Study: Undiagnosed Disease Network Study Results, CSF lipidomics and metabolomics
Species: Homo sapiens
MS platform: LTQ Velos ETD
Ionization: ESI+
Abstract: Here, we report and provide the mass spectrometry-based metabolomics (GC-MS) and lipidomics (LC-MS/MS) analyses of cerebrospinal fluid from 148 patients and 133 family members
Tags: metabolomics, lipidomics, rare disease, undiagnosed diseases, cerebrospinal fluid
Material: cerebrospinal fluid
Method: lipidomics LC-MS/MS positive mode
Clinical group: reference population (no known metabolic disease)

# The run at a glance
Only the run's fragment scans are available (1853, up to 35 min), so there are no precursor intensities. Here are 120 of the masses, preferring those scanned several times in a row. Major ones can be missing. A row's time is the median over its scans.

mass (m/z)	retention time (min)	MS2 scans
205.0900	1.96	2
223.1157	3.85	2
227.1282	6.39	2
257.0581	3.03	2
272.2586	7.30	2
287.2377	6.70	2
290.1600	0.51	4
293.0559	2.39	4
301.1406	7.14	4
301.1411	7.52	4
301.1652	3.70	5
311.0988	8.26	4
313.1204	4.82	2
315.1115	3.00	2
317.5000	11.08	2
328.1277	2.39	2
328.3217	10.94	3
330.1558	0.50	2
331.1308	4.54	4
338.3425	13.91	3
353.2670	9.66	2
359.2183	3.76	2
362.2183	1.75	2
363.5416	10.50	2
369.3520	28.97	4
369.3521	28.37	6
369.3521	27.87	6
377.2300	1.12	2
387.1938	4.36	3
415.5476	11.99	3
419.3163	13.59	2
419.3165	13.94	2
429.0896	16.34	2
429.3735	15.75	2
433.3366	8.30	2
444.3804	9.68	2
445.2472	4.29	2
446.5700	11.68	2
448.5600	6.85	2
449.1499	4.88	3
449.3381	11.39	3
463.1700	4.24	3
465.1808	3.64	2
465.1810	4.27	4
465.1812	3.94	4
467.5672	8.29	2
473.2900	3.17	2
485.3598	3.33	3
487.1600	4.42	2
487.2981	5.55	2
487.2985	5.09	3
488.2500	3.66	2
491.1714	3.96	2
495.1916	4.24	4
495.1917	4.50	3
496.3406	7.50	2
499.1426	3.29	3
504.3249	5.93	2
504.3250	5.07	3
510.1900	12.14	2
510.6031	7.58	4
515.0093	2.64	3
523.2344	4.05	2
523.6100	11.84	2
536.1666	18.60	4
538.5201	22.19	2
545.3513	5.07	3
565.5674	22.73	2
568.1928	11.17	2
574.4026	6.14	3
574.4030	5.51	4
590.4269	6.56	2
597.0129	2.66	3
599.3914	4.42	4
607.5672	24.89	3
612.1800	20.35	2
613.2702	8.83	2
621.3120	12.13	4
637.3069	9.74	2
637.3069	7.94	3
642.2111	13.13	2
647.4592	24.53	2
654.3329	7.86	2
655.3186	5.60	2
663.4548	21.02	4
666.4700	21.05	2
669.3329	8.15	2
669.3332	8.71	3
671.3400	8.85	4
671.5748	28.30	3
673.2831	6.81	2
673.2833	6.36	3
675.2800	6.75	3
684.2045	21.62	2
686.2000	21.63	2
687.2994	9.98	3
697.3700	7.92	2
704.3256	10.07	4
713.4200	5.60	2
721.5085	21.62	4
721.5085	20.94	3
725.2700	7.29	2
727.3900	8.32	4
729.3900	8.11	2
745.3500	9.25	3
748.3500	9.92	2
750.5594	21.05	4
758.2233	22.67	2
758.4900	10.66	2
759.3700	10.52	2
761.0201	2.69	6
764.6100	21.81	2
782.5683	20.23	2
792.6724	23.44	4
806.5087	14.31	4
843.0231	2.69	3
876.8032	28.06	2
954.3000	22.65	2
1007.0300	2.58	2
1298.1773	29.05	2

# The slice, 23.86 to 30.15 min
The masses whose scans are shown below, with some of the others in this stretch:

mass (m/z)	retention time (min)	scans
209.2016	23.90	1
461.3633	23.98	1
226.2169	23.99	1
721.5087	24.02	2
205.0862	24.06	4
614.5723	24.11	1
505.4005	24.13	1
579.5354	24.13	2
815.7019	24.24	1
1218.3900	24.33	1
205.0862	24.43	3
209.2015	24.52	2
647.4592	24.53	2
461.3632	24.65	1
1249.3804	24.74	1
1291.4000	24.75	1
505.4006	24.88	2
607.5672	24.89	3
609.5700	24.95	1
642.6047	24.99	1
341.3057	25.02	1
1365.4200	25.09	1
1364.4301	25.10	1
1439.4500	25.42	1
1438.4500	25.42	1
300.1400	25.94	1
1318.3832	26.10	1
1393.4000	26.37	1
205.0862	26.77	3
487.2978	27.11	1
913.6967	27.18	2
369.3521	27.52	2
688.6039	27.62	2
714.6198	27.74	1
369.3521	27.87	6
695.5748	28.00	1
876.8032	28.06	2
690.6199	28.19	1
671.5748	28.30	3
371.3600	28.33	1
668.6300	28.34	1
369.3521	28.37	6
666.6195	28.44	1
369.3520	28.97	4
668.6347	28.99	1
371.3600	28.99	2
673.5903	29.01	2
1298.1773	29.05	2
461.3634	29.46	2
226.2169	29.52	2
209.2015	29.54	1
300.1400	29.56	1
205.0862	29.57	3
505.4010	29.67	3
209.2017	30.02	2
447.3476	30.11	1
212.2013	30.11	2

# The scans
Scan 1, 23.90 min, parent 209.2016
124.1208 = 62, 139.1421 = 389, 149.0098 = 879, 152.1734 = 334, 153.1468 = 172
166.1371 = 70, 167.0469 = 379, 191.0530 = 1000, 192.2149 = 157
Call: The ion is C13H25N2+. This scan alone may not settle the call. Some main peaks are unassigned, so the spectrum may be mixed.

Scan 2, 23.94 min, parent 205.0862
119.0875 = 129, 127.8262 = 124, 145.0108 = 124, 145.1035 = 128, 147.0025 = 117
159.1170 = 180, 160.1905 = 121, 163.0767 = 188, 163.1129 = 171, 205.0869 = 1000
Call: The ion is C12H13O3+. This scan alone may not settle the call.

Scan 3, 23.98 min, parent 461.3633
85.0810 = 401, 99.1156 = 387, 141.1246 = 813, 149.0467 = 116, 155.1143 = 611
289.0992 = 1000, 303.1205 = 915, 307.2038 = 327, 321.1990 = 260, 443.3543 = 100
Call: Ion formula probably C29H49O4+. This scan alone may not settle the call. Some main peaks are unassigned, so the spectrum may be mixed.

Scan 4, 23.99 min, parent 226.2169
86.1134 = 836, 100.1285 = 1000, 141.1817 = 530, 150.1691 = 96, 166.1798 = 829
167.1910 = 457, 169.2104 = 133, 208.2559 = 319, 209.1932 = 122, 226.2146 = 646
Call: The ion is C14H28NO+. This scan alone may not settle the call. Some main peaks are unassigned, so the spectrum may be mixed.

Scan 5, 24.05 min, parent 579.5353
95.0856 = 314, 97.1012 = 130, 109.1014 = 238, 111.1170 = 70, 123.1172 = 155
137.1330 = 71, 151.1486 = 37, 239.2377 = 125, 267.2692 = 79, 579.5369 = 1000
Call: Ion formula probably C37H71O4+.
Peak formulas, by exact mass: 95.0856 = C7H11+; 97.1012 = C7H13+; 109.1014 = C8H13+; 111.1170 = C8H15+; 123.1172 = C9H15+; 137.1330 = C10H17+; 151.1486 = C11H19+; 239.2377 = C16H31O+; 267.2692 = C18H35O+; 579.5369 = C37H71O4+ precursor

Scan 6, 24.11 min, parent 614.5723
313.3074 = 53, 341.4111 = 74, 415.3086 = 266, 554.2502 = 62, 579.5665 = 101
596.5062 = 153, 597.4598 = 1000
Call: Ion formula probably C37H76NO5+. This scan alone may not settle the call.

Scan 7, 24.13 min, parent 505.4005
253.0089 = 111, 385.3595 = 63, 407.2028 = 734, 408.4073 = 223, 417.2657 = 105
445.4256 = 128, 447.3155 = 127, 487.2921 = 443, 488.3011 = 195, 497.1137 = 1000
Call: Ion formula probably C30H53N2O4+. This scan alone may not settle the call. Some main peaks are unassigned, so the spectrum may be mixed.

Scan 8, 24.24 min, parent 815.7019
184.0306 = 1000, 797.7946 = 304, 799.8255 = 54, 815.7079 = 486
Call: A weak lead: SM 42:1;O2, C47H96N2O6P, [M]+. (p = 0.57)

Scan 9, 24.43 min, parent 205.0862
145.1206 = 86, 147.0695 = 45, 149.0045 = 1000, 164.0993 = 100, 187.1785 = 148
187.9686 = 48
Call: The ion is C12H13O3+. This scan alone may not settle the call. Some main peaks are unassigned, so the spectrum may be mixed.

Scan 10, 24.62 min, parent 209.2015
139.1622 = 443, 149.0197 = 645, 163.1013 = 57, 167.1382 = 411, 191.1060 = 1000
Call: The ion is C13H25N2+. This scan alone may not settle the call. Some main peaks are unassigned, so the spectrum may be mixed.

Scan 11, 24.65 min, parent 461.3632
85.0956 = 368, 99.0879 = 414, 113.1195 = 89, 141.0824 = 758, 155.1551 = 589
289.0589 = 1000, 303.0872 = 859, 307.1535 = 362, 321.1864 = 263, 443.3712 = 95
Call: The ion is C29H49O4+. This scan alone may not settle the call. Some main peaks are unassigned, so the spectrum may be mixed.

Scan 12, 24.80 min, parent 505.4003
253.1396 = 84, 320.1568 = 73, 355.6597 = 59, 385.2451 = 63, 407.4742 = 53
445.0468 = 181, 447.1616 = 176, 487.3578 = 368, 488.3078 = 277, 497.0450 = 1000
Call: Ion formula probably C30H53N2O4+. This scan alone may not settle the call. Some main peaks are unassigned, so the spectrum may be mixed.

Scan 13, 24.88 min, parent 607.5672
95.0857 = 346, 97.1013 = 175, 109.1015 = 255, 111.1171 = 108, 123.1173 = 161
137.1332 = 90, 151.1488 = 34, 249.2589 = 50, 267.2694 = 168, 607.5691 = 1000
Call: The ion is C39H75O4+. (p = 1.00). Likely class: Glycerolipids.
Peak formulas, by exact mass: 95.0857 = C7H11+; 97.1013 = C7H13+; 109.1015 = C8H13+; 111.1171 = C8H15+; 123.1173 = C9H15+; 137.1332 = C10H17+; 151.1488 = C11H19+; 249.2589 = C18H33+; 267.2694 = C18H35O+; 607.5691 = C39H75O4+ precursor

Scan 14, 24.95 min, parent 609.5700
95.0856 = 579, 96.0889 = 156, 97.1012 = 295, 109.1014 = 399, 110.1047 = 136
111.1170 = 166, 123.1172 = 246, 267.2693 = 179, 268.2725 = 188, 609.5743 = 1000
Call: Ion formula probably C39H75O4+. What was isolated is the M+2 isotope of that ion. (p = 0.58)

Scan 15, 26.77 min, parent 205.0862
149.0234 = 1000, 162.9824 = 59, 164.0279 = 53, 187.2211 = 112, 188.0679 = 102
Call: The ion is C12H13O3+. (p = 0.92).
Peak formulas, by exact mass: 149.0234 = C8H5O3+ (C4H8 lost)

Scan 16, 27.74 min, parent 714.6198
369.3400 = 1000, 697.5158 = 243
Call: Ion formula probably C49H80NO2+. (p = 0.72)

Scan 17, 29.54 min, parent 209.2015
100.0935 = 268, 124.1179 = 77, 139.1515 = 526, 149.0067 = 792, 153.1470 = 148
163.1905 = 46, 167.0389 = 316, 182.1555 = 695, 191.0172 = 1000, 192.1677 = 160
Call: The ion is C13H25N2+. This scan alone may not settle the call. Some main peaks are unassigned, so the spectrum may be mixed.

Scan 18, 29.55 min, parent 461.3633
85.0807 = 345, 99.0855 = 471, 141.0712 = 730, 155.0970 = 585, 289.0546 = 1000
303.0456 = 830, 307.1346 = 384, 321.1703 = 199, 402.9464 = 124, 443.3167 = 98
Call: Ion formula probably C29H49O4+. This scan alone may not settle the call. Some main peaks are unassigned, so the spectrum may be mixed.

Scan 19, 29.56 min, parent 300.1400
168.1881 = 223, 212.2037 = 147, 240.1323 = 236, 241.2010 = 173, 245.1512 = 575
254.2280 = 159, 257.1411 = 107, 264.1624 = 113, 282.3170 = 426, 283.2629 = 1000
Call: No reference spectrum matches. Formula: undetermined. Mass differences fit HCl to 264.1624.

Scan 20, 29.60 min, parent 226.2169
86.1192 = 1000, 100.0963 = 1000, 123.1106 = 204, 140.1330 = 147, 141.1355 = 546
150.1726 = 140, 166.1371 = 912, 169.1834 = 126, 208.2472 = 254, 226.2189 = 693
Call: Ion formula probably C14H28NO+. This scan alone may not settle the call. Some main peaks are unassigned, so the spectrum may be mixed.

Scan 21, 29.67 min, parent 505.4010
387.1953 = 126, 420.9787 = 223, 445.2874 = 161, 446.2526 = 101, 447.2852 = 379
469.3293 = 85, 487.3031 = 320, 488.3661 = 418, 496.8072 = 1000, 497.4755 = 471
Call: Ion formula probably C30H53N2O4+. This scan alone may not settle the call. Some main peaks are unassigned, so the spectrum may be mixed.

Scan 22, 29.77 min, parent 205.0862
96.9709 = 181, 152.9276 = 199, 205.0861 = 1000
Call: Ion formula probably C12H13O3+. This scan alone may not settle the call.

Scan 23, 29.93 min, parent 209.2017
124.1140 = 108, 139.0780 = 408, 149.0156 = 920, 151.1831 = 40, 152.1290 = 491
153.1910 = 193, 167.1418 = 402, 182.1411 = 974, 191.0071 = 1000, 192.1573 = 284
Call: The ion is C13H25N2+. This scan alone may not settle the call. Some main peaks are unassigned, so the spectrum may be mixed.

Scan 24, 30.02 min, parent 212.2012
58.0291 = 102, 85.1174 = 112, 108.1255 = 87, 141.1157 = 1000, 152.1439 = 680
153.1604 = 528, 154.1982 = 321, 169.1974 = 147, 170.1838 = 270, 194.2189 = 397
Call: Ion formula probably C13H26NO+. (p = 0.63).
Peak formulas, by exact mass: 58.0291 = C2H4NO+; 152.1439 = C10H18N+ (C3H8O lost)

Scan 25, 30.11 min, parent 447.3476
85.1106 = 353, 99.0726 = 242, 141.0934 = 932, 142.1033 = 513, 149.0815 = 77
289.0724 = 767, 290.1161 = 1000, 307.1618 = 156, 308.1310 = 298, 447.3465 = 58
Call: Ion formula probably C28H47O4+. This scan alone may not settle the call. Some main peaks are unassigned, so the spectrum may be mixed.

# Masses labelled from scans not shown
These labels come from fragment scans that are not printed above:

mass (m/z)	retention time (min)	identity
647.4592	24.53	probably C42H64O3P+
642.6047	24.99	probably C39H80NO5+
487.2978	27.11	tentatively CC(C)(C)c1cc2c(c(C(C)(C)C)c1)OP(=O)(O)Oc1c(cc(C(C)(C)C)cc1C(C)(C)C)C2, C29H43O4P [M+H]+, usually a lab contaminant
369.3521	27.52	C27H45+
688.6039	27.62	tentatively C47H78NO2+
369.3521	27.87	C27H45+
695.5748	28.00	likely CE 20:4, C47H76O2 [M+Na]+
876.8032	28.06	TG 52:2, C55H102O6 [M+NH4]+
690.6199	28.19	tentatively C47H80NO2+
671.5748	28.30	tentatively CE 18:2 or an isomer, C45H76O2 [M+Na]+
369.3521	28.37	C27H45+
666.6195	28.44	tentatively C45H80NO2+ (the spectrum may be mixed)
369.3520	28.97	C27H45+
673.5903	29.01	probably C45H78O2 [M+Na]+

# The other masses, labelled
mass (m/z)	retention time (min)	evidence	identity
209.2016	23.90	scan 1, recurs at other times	probably C13H25N2+ (the spectrum may be mixed) (perhaps background, or a peak's tail)
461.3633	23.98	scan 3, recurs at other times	tentatively C29H49O4+ (the spectrum may be mixed) (perhaps background, or a peak's tail)
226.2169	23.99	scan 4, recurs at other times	probably C14H28NO+ (the spectrum may be mixed) (perhaps background, or a peak's tail)
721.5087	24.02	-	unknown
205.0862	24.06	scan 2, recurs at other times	probably C12H13O3+ (perhaps background, or a peak's tail)
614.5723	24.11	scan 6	tentatively C37H76NO5+
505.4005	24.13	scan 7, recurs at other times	tentatively C30H53N2O4+ (the spectrum may be mixed) (perhaps background, or a peak's tail)
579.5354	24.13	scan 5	tentatively C37H71O4+
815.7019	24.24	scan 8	tentatively SM 42:1;O2, C47H96N2O6P [M]+
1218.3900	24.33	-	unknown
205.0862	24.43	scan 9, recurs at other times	probably C12H13O3+ (the spectrum may be mixed) (perhaps background, or a peak's tail)
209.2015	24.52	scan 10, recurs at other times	probably C13H25N2+ (the spectrum may be mixed) (perhaps background, or a peak's tail)
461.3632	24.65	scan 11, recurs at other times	probably C29H49O4+ (the spectrum may be mixed) (perhaps background, or a peak's tail)
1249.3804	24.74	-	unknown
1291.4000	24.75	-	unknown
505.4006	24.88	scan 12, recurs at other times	tentatively C30H53N2O4+ (the spectrum may be mixed) (perhaps background, or a peak's tail)
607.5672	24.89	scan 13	C39H75O4+
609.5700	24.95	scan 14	perhaps an isotope peak of C39H75O4+
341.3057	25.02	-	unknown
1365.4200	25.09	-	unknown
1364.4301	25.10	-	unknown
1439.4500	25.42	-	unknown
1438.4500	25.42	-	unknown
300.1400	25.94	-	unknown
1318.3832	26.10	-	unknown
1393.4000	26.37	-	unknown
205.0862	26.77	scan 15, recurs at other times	C12H13O3+ (perhaps background, or a peak's tail)
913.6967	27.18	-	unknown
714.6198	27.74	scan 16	tentatively C49H80NO2+
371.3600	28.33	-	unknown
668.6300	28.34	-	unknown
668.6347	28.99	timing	probably [M+NH4]+ of the molecule that gives 673.5903 (C45H78O2)
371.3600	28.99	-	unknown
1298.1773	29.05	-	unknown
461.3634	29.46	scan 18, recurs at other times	tentatively C29H49O4+ (the spectrum may be mixed) (perhaps background, or a peak's tail)
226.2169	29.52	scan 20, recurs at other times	tentatively C14H28NO+ (the spectrum may be mixed) (perhaps background, or a peak's tail)
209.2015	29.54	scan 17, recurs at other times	probably C13H25N2+ (the spectrum may be mixed) (perhaps background, or a peak's tail)
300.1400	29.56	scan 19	unknown
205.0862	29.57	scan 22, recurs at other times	tentatively C12H13O3+ (perhaps background, or a peak's tail)
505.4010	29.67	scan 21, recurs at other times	tentatively C30H53N2O4+ (the spectrum may be mixed) (perhaps background, or a peak's tail)
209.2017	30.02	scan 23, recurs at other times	probably C13H25N2+ (the spectrum may be mixed) (perhaps background, or a peak's tail)
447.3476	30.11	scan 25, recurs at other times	tentatively C28H47O4+ (the spectrum may be mixed) (perhaps background, or a peak's tail)
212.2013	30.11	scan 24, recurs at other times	tentatively C13H26NO+ (perhaps background, or a peak's tail)

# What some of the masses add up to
- At 29.01 min, 2 masses probably come from one molecule, C45H78O2: 673.5903 [M+Na]+ and 668.6347 [M+NH4]+.